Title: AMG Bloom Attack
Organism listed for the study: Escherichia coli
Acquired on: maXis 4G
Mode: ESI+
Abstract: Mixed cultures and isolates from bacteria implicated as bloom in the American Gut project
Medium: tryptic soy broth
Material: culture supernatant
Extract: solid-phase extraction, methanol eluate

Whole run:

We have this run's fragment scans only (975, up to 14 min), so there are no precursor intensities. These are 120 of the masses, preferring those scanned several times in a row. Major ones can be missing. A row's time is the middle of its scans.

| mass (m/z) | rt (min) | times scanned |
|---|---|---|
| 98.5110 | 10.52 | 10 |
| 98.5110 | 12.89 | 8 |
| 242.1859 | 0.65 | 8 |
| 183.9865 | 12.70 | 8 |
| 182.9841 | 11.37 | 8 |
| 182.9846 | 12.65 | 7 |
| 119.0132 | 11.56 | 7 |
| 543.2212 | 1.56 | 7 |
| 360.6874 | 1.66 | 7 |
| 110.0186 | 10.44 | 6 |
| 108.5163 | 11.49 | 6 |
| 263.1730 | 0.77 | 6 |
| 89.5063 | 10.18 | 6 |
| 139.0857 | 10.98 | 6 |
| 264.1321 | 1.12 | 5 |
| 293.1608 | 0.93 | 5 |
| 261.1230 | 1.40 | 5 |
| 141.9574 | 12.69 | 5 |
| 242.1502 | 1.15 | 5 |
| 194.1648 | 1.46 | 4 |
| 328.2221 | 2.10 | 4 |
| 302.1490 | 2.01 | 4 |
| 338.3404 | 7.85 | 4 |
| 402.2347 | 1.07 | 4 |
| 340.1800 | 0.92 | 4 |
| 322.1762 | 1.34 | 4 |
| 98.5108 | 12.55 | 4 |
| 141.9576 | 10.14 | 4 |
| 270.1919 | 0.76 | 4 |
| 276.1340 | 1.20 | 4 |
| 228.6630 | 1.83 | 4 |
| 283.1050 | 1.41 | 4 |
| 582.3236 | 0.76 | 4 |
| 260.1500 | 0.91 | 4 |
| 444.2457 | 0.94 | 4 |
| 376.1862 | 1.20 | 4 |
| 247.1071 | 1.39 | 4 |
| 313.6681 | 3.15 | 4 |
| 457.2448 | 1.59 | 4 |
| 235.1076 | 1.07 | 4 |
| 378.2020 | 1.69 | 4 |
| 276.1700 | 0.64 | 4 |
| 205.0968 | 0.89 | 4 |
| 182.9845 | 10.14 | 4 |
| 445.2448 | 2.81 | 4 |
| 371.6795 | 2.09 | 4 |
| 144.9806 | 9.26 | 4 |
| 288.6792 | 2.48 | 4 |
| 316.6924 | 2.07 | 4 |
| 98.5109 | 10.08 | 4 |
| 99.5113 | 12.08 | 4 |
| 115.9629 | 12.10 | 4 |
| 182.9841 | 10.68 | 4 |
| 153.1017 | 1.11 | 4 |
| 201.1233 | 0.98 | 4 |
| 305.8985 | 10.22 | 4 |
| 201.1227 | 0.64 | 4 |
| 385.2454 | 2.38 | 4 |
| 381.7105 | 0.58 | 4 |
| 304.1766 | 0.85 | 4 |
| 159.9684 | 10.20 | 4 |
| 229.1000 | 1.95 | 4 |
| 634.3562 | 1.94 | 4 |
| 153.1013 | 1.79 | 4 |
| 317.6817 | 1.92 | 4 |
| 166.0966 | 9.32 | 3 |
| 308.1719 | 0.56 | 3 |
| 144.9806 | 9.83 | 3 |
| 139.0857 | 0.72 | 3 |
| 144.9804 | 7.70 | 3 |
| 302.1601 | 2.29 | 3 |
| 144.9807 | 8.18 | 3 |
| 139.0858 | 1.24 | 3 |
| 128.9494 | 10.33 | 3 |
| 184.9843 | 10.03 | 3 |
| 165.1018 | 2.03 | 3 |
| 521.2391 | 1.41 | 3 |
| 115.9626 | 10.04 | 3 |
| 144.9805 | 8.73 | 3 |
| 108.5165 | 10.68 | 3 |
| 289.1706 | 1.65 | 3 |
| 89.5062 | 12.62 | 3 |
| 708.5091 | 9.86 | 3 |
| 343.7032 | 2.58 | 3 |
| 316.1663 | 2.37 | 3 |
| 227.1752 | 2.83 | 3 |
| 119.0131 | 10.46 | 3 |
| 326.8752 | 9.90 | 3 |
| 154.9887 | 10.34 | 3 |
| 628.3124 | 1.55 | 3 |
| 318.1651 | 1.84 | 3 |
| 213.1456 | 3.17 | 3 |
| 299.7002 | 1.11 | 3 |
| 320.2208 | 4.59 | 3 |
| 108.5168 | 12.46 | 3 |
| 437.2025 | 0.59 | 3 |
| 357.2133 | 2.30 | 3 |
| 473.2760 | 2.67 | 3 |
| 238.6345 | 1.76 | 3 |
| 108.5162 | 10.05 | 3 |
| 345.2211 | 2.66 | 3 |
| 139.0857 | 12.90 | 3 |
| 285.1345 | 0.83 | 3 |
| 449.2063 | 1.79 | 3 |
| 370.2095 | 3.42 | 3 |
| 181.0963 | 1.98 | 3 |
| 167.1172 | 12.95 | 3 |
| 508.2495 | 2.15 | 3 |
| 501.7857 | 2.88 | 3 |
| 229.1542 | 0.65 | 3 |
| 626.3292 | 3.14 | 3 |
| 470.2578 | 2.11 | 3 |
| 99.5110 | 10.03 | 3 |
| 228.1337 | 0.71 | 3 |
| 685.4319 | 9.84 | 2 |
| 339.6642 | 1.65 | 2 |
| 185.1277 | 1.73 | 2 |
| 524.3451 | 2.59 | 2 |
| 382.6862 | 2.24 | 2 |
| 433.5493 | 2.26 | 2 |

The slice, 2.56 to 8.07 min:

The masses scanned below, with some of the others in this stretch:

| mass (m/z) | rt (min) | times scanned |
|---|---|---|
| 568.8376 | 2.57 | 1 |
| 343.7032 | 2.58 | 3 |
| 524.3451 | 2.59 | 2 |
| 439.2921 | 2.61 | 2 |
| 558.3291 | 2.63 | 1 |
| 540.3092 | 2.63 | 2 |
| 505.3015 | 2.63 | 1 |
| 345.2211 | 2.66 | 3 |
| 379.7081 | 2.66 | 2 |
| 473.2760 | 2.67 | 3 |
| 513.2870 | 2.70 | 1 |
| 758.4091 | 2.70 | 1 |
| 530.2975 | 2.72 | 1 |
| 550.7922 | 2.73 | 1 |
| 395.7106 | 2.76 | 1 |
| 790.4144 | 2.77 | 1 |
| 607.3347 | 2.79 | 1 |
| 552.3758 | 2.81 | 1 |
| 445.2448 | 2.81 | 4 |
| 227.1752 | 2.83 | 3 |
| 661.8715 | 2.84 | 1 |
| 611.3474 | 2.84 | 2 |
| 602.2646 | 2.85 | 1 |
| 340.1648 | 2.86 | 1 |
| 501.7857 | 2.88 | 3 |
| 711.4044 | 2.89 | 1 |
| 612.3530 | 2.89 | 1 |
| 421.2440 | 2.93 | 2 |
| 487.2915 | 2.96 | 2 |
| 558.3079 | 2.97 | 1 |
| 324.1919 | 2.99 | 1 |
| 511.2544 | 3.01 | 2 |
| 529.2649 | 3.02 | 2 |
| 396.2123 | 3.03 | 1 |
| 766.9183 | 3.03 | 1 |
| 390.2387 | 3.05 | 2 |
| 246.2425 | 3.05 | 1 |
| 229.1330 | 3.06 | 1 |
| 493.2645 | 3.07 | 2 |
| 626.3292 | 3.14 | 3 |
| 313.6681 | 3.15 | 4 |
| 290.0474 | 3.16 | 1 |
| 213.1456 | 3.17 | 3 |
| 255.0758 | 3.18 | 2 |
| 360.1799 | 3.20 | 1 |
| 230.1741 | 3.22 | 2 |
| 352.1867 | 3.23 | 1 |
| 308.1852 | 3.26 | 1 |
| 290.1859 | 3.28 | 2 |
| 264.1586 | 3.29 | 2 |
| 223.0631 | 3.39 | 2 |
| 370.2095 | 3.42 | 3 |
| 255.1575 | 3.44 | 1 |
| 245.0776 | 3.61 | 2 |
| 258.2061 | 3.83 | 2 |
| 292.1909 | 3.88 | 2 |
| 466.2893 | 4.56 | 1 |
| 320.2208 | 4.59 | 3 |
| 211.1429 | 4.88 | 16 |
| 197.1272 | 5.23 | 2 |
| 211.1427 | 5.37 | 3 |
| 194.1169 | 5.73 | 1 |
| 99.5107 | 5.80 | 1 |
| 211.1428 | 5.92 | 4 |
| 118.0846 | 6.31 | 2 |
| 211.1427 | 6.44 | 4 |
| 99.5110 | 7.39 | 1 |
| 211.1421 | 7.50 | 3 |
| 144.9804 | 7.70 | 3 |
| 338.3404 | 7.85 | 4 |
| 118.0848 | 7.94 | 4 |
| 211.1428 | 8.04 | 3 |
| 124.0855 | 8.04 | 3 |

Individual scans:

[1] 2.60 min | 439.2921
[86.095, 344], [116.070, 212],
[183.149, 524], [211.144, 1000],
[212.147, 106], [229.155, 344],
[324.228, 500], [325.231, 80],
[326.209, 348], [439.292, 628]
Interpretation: Ion C22H39N4O5+, likely [M+H]+ of C22H38N4O5; structure open.
Possible structures for C22H38N4O5 [M+H]+ (probability):
  CC(C)CC(N)C(=O)N1CCCC1C(=O)NC(CC(C)C)C(=O)N1CCCC1C(=O)O (in silico) 7%
  CCC(C)C(N)C(=O)N1CCCC1C(=O)NC(CC(C)C)C(=O)N1CCCC1C(=O)O (in silico) 4%
  CCC(C)C(NC(=O)C1CCCN1C(=O)C(N)CC(C)C)C(=O)N1CCCC1C(=O)O (in silico) 3%
  none of these 86%
Peaks:
  m/z 439.292 precursor
  m/z 324.228 C17H30N3O3+
  m/z 229.155 C11H21N2O3+
  m/z 211.144 C11H19N2O2+
  m/z 183.149 C10H19N2O+
  m/z 116.070 C5H10NO2+
  m/z 86.095 C5H12N+

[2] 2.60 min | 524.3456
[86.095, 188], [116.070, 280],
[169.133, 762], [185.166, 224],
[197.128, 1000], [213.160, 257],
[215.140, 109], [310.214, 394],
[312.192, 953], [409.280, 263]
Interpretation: Ion C26H46N5O6+, likely [M+H]+ of C26H45N5O6; structure open. Likely class: Polypeptides.
Possible structures for C26H45N5O6 [M+H]+ (probability):
  CC(C)CC(NC(=O)C(N)C(C)C)C(=O)N1CCCC1C(=O)NC(C(=O)N1CCCC1C(=O)O)C(C)C 45%
  CCC(C)C(NC(=O)C(N)C(C)C)C(=O)N1CCCC1C(=O)NC(C(=O)N1CCCC1C(=O)O)C(C)C (in silico) 5%
  none of these 50%
Peaks:
  m/z 409.280 C21H37N4O4+
  m/z 312.192 C15H26N3O4+
  m/z 310.214 C16H28N3O3+
  m/z 215.140 C10H19N2O3+
  m/z 213.160 C11H21N2O2+
  m/z 197.128 C10H17N2O2+
  m/z 185.166 C10H21N2O+
  m/z 169.133 C9H17N2O+
  m/z 116.070 C5H10NO2+
  m/z 86.095 C5H12N+

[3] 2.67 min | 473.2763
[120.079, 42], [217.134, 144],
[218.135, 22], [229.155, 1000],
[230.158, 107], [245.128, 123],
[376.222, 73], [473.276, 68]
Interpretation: Ion C25H37N4O5+, likely [M+H]+ of C25H36N4O5; structure open. Likely class: Polypeptides.
Possible structures for C25H36N4O5 [M+H]+ (probability):
  CCC(C)C(NC(=O)C1CCCN1C(=O)C(Cc1ccccc1)NC(=O)C1CCCN1)C(=O)O (in silico) 19%
  CC(C)CC(NC(=O)C1CCCN1C(=O)C(Cc1ccccc1)NC(=O)C1CCCN1)C(=O)O (in silico) 3%
  none of these 78%
Peaks:
  m/z 473.276 precursor
  m/z 376.222 C20H30N3O4+
  m/z 245.128 C14H17N2O2+
  m/z 229.155 C11H21N2O3+
  m/z 217.134 C13H17N2O+
  m/z 120.079 C8H10N+

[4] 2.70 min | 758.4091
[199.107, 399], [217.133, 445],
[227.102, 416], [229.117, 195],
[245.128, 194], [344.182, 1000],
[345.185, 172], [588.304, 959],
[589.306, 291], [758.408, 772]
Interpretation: Ion C37H56N7O10+, likely [M+H]+ of C37H55N7O10; structure open.
Possible structures for C37H55N7O10 [M+H]+ (probability):
  CC(NC(=O)C(N)C(C)C)C(=O)N1CCCC1C(=O)NC(Cc1ccccc1)C(=O)N1CCCC1C(=O)NC(CCC(=O)O)C(=O)NC(C(=O)O)C(C)C (in silico) 15%
  none of these 85%
Peaks:
  m/z 758.408 precursor
  m/z 245.128 C14H17N2O2+
  m/z 217.133 C13H17N2O+
  m/z 199.107 C9H15N2O3+

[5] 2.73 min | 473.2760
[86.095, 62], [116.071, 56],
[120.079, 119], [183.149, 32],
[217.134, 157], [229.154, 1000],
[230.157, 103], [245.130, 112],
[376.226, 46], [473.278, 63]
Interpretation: Ion C25H37N4O5+, likely [M+H]+ of C25H36N4O5; structure open. Likely class: Polypeptides.
Possible structures for C25H36N4O5 [M+H]+ (probability):
  CCC(C)C(NC(=O)C1CCCN1C(=O)C(Cc1ccccc1)NC(=O)C1CCCN1)C(=O)O (in silico) 19%
  CC(C)CC(NC(=O)C1CCCN1C(=O)C(Cc1ccccc1)NC(=O)C1CCCN1)C(=O)O (in silico) 3%
  none of these 78%
Peaks:
  m/z 473.278 precursor
  m/z 229.154 C11H21N2O3+
  m/z 217.134 C13H17N2O+
  m/z 120.079 C8H10N+
  m/z 116.071 C5H10NO2+
  m/z 86.095 C5H12N+

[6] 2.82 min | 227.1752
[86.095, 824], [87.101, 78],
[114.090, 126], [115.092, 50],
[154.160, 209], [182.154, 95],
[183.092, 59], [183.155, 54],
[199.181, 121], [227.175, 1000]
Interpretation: Ion C12H23N2O2+, likely [M+H]+ of C12H22N2O2; structure open.
Possible structures for C12H22N2O2 [M+H]+ (probability):
  Cyclo(L-leucyl-leucyl), CC(C)CC1NC(=O)C(CC(C)C)NC1=O 51%
  Cyclo-(Leu-Ile), CCC(C)C1N=C(O)C(CC(C)C)N=C1O 4%
  none of these 45%
Peaks:
  m/z 227.175 precursor
  m/z 199.181 C11H23N2O+
  m/z 182.154 C11H20NO+
  m/z 154.160 C10H20N+
  m/z 114.090 C6H12NO+
  m/z 86.095 C5H12N+

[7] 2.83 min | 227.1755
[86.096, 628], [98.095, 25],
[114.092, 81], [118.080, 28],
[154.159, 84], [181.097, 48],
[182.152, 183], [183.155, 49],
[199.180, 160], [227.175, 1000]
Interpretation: Ion C12H23N2O2+, likely [M+H]+ of C12H22N2O2; structure open. Likely class: Carboxylic acids and derivatives.
Possible structures for C12H22N2O2 [M+H]+ (probability):
  Cyclo(L-leucyl-leucyl), CC(C)CC1NC(=O)C(CC(C)C)NC1=O 51%
  Cyclo-(Leu-Ile), CCC(C)C1N=C(O)C(CC(C)C)N=C1O 4%
  none of these 45%
Peaks:
  m/z 227.175 precursor
  m/z 199.180 C11H23N2O+
  m/z 182.152 C11H20NO+
  m/z 154.159 C10H20N+
  m/z 114.092 C6H12NO+
  m/z 98.095 C6H12N+
  m/z 86.096 C5H12N+

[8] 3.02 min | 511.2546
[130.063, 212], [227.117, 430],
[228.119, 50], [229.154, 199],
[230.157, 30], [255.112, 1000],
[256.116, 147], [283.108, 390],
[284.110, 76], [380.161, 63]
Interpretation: Ion C27H35N4O6+, likely [M+H]+ of C27H34N4O6; structure open.
Peaks:
  m/z 283.108 C16H15N2O3+
  m/z 255.112 C15H15N2O2+
  m/z 229.154 C11H21N2O3+
  m/z 227.117 C14H15N2O+
  m/z 130.063 C9H8N+

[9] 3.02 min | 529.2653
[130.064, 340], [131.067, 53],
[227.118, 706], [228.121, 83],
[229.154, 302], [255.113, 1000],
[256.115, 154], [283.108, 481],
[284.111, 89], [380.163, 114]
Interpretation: The ion is C27H37N4O7+. Another ion of the same compound would help confirm this.
Peaks:
  m/z 283.108 C16H15N2O3+
  m/z 255.113 C15H15N2O2+
  m/z 229.154 C11H21N2O3+
  m/z 227.118 C14H15N2O+
  m/z 130.064 C9H8N+

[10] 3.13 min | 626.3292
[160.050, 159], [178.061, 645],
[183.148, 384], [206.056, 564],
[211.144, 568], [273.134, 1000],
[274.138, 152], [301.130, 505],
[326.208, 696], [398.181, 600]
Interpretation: Ion C31H44N7O7+, likely [M+H]+ of C31H43N7O7; structure open. Likely class: Carboxylic acids and derivatives.
Peaks:
  m/z 211.144 C11H19N2O2+
  m/z 206.056 C9H8N3O3+
  m/z 183.148 C10H19N2O+
  m/z 178.061 C8H8N3O2+
  m/z 160.050 C8H6N3O+

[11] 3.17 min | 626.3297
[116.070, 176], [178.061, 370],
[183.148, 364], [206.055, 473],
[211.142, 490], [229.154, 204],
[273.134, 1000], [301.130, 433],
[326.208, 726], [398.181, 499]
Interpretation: Ion C31H44N7O7+, likely [M+H]+ of C31H43N7O7; structure open. Likely class: Carboxylic acids and derivatives.
Peaks:
  m/z 229.154 C11H21N2O3+
  m/z 211.142 C11H19N2O2+
  m/z 206.055 C9H8N3O3+
  m/z 183.148 C10H19N2O+
  m/z 178.061 C8H8N3O2+
  m/z 116.070 C5H10NO2+

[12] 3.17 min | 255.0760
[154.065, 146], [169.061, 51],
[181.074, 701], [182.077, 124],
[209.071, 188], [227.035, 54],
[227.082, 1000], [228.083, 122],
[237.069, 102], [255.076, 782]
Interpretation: Ion C14H11N2O3+, likely [M+H]+ of C14H10N2O3; structure open.
Possible structures for C14H10N2O3 [M+H]+ (probability):
  9H-Pyrido(3,4-b)indole-3-carboxylic acid, 1-acetyl-, CC(=O)c1nc(C(=O)O)cc2c1[nH]c1ccccc12 15%
  O=C(O)c1cc2c([nH]c3ccccc32)c(C=CO)n1 (in silico) 10%
  none of these 75%
Peaks:
  m/z 255.076 precursor
  m/z 227.082 C13H11N2O2+
  m/z 209.071 C13H9N2O+
  m/z 181.074 C12H9N2+
  m/z 154.065 C11H8N+

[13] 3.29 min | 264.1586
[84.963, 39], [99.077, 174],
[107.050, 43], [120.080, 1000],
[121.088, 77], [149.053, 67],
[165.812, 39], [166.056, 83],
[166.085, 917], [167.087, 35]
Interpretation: Ion C15H22NO3+, likely [M+H]+ of C15H21NO3; structure open. A better scan would help confirm this.
Possible structures for C15H21NO3 [M+H]+ (probability):
  2-(4-methylpentanoylamino)-3-phenylpropanoic acid, CC(C)CCC(=O)NC(Cc1ccccc1)C(=O)O 16%
  Phe-C6:0, CCCCCC(=O)NC(Cc1ccccc1)C(=O)O 5%
  none of these 79%
Peaks:
  m/z 166.085 C9H12NO2+
  m/z 120.080 C8H10N+
  m/z 107.050 C7H7O+

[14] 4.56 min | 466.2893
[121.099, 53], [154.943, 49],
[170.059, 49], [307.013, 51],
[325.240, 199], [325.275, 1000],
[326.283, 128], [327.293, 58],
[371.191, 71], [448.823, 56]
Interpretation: Tentative composition C22H45NO7P+.
Peaks:
  m/z 325.275 C20H37O3+
  m/z 325.240 C19H33O4+
  m/z 170.059 C11H8NO+

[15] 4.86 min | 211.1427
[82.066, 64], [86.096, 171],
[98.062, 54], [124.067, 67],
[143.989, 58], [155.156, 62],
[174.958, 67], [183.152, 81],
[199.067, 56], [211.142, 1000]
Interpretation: [M+H]+ of C11H18N2O2; a weak lead is Cyclo(proline-leucine), CC(C)CC1NC(=O)C2CCCN2C1=O or something close to it.

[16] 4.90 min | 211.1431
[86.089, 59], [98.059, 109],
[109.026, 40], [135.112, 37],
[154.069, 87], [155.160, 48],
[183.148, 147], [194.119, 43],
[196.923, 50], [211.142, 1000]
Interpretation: Tentative composition C11H19N2O2+.

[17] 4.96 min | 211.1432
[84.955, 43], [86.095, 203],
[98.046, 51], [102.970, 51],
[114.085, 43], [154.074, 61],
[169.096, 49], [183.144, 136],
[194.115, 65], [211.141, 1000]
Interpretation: Ion C11H19N2O2+, likely [M+H]+ of C11H18N2O2; structure open. Likely class: Carboxylic acids and derivatives.
Possible structures for C11H18N2O2 [M+H]+ (probability):
  Cyclo(proline-leucine), CC(C)CC1NC(=O)C2CCCN2C1=O 34%
  none of these 66%
Peaks:
  m/z 211.141 precursor
  m/z 194.115 C11H16NO2+
  m/z 169.096 C8H13N2O2+
  m/z 86.095 C5H12N+

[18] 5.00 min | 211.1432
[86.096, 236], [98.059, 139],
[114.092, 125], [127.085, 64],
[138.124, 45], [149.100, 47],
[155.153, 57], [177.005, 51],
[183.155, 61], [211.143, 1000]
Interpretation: [M+H]+ of C11H18N2O2; a weak lead is Cyclo(proline-leucine), CC(C)CC1NC(=O)C2CCCN2C1=O or something close to it. Likely class: Carboxylic acids and derivatives.
Possible structures for C11H18N2O2 [M+H]+ (probability):
  Cyclo(proline-leucine), CC(C)CC1NC(=O)C2CCCN2C1=O 43%
  CCCCC1NC(=O)C2CCCN2C1=O 11%
  none of these 46%
Peaks:
  m/z 211.143 precursor
  m/z 155.153 C9H19N2+
  m/z 127.085 C6H11N2O+
  m/z 114.092 C6H12NO+
  m/z 98.059 C5H8NO+
  m/z 86.096 C5H12N+

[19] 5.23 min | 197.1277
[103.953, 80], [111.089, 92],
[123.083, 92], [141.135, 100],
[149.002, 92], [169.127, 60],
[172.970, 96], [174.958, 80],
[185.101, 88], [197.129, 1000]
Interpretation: The ion is C10H17N2O2+. A better scan would help confirm this.

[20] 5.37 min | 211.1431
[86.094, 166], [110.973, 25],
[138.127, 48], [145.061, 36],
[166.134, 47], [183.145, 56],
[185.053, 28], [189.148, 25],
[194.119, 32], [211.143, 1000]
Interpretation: The ion is C11H19N2O2+.

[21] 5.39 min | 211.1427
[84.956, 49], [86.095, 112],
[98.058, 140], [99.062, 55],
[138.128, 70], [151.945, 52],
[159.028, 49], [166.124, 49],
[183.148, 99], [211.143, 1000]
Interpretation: The ion is C11H19N2O2+. A better scan would help confirm this.

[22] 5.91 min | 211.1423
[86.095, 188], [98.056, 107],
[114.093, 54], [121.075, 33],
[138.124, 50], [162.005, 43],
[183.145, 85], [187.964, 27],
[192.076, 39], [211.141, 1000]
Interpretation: [M+H]+ of C11H18N2O2; a weak lead is Cyclo(proline-leucine), CC(C)CC1NC(=O)C2CCCN2C1=O or something close to it.

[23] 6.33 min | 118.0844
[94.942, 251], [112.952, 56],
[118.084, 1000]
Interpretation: Reads as inorganic or metal-containing ion. A better scan would help confirm this.

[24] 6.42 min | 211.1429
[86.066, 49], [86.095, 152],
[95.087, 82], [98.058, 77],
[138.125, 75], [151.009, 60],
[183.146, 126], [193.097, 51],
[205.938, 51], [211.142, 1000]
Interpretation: The ion is C11H19N2O2+.

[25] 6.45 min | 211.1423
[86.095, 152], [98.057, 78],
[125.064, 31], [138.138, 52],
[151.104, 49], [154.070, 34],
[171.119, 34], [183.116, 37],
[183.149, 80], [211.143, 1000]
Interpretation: The ion is C11H19N2O2+. A better scan would help confirm this.

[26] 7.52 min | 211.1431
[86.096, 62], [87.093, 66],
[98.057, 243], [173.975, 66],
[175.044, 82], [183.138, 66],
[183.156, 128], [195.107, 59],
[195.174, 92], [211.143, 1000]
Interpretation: The ion is C11H19N2O2+. A better scan would help confirm this.

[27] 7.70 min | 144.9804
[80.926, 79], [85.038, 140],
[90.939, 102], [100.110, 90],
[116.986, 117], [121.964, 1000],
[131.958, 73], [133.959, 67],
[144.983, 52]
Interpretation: Tentative composition C2H7ClO3P+. A better scan would help confirm this. Some main peaks are unassigned, so the spectrum may be mixed.

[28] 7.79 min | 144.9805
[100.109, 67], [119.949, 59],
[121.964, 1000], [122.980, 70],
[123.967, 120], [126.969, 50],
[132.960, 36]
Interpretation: Tentative composition C2H7ClO3P+. A better scan would help confirm this. Some main peaks are unassigned, so the spectrum may be mixed.

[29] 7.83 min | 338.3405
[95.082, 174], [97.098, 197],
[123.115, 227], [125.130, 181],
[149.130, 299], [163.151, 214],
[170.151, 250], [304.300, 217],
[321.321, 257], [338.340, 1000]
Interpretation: Tentative composition C22H44NO+.

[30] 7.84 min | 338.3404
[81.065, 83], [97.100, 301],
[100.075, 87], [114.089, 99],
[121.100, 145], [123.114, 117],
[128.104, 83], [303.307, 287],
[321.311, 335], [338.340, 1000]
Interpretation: Ion C22H44NO+, likely [M+H]+ of C22H43NO; structure open.
Peaks:
  m/z 338.340 precursor
  m/z 321.311 C22H41O+
  m/z 303.307 C22H39+
  m/z 121.100 C9H13+
  m/z 100.075 C5H10NO+
  m/z 97.100 C7H13+

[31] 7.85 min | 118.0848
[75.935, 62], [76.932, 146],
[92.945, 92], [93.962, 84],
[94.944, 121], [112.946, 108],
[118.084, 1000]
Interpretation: Reads as inorganic or metal-containing ion. A better scan would help confirm this.

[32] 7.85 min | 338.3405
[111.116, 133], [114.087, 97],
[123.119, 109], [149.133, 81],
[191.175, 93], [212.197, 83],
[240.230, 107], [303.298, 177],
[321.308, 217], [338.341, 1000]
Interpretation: Tentative composition C22H44NO+.

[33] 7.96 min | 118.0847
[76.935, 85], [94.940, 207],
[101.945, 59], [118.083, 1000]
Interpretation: Reads as inorganic or metal-containing ion. A better scan would help confirm this.

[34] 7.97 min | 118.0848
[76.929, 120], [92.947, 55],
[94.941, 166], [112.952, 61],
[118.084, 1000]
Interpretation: Reads as inorganic or metal-containing ion. A better scan would help confirm this.

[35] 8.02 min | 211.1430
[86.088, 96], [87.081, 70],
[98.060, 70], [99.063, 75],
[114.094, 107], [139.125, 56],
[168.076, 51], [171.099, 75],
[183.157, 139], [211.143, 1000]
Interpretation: The ion is C11H19N2O2+. A better scan would help confirm this.

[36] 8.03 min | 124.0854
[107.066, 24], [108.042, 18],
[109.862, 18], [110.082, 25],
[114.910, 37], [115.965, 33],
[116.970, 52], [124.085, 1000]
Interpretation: Tentative composition C4H11N3Na+. A better scan would help confirm this.

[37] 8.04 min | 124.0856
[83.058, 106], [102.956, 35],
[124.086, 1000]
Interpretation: The ion is C6H10N3+. A better scan would help confirm this.

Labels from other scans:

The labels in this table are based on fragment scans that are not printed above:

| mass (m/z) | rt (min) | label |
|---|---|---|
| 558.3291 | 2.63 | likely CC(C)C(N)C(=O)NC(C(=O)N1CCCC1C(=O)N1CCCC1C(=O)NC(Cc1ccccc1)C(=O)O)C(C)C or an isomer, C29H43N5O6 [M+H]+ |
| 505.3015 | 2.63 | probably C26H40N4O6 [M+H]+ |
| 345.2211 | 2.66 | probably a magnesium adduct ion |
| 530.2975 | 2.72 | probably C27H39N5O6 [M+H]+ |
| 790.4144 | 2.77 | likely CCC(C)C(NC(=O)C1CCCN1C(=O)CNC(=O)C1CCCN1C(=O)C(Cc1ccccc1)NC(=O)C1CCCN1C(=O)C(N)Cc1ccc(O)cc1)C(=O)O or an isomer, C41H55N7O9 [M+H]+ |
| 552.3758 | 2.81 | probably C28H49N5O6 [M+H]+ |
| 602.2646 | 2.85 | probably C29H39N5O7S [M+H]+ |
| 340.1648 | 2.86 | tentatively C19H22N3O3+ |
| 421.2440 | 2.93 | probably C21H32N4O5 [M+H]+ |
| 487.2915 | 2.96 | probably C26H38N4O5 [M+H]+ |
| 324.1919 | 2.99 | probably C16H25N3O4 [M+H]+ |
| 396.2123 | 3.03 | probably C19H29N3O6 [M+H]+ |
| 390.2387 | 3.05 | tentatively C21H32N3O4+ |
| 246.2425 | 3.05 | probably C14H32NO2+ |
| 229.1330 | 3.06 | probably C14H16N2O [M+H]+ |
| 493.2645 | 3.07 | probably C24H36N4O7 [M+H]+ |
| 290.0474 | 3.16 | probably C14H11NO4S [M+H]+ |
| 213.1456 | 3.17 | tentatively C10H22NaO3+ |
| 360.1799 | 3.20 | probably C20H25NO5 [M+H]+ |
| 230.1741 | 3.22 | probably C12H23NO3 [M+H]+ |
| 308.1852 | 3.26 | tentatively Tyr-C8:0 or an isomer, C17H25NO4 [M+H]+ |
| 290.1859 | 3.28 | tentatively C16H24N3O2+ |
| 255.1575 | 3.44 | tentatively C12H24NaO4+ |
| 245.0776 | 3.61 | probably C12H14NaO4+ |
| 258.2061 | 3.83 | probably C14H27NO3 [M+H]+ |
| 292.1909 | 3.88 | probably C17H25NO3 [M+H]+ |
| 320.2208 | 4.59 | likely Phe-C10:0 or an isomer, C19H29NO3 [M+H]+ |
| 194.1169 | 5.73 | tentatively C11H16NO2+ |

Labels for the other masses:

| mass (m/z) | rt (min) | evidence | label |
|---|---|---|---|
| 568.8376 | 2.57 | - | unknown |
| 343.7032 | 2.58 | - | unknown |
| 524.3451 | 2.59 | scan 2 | probably C26H45N5O6 [M+H]+ |
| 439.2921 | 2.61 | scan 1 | probably C22H38N4O5 [M+H]+ |
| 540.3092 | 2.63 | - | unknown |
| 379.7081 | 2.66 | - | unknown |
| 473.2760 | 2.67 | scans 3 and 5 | probably C25H36N4O5 [M+H]+ |
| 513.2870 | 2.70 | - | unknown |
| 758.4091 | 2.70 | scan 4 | probably C37H55N7O10 [M+H]+ |
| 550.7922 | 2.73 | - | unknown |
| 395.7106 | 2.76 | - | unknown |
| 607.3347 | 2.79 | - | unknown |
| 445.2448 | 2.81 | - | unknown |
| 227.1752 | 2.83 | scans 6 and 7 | probably C12H22N2O2 [M+H]+ |
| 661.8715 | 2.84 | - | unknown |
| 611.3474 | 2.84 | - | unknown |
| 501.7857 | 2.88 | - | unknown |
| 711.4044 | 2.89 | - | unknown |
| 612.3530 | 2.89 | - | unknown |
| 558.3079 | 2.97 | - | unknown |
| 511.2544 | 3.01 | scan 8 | probably C27H34N4O6 [M+H]+ |
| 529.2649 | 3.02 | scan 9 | probably C27H37N4O7+ |
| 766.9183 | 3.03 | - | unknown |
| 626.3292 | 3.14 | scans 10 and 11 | probably C31H43N7O7 [M+H]+ |
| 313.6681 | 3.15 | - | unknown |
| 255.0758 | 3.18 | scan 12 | probably C14H10N2O3 [M+H]+ |
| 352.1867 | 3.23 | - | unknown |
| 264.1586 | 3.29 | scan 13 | probably C15H21NO3 [M+H]+ |
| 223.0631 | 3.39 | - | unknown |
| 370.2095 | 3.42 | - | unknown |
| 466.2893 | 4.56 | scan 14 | tentatively C22H45NO7P+ |
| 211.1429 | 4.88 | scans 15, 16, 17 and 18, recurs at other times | tentatively Cyclo(proline-leucine) or an isomer, C11H18N2O2 [M+H]+ (perhaps background, or a peak's tail) |
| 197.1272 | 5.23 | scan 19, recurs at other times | probably C10H17N2O2+ (perhaps background, or a peak's tail) |
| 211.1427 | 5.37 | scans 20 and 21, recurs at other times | probably C11H19N2O2+ (perhaps background, or a peak's tail) |
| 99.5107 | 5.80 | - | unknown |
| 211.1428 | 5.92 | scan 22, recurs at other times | tentatively Cyclo(proline-leucine) or an isomer, C11H18N2O2 [M+H]+ (perhaps background, or a peak's tail) |
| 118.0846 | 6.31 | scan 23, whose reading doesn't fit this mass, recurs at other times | unknown (perhaps background, or a peak's tail) |
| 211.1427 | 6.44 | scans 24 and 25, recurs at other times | probably C11H19N2O2+ (perhaps background, or a peak's tail) |
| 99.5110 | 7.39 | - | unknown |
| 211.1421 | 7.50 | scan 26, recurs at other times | probably C11H19N2O2+ (perhaps background, or a peak's tail) |
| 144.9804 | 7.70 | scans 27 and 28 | tentatively C2H7ClO3P+ (the spectrum may be mixed) |
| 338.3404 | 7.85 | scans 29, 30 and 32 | probably C22H43NO [M+H]+ |
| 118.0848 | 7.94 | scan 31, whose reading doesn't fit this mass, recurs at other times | unknown (perhaps background, or a peak's tail) |
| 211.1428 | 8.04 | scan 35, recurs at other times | probably C11H19N2O2+ (perhaps background, or a peak's tail) |
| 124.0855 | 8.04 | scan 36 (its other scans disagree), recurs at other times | tentatively C4H11N3Na+ (perhaps background, or a peak's tail) |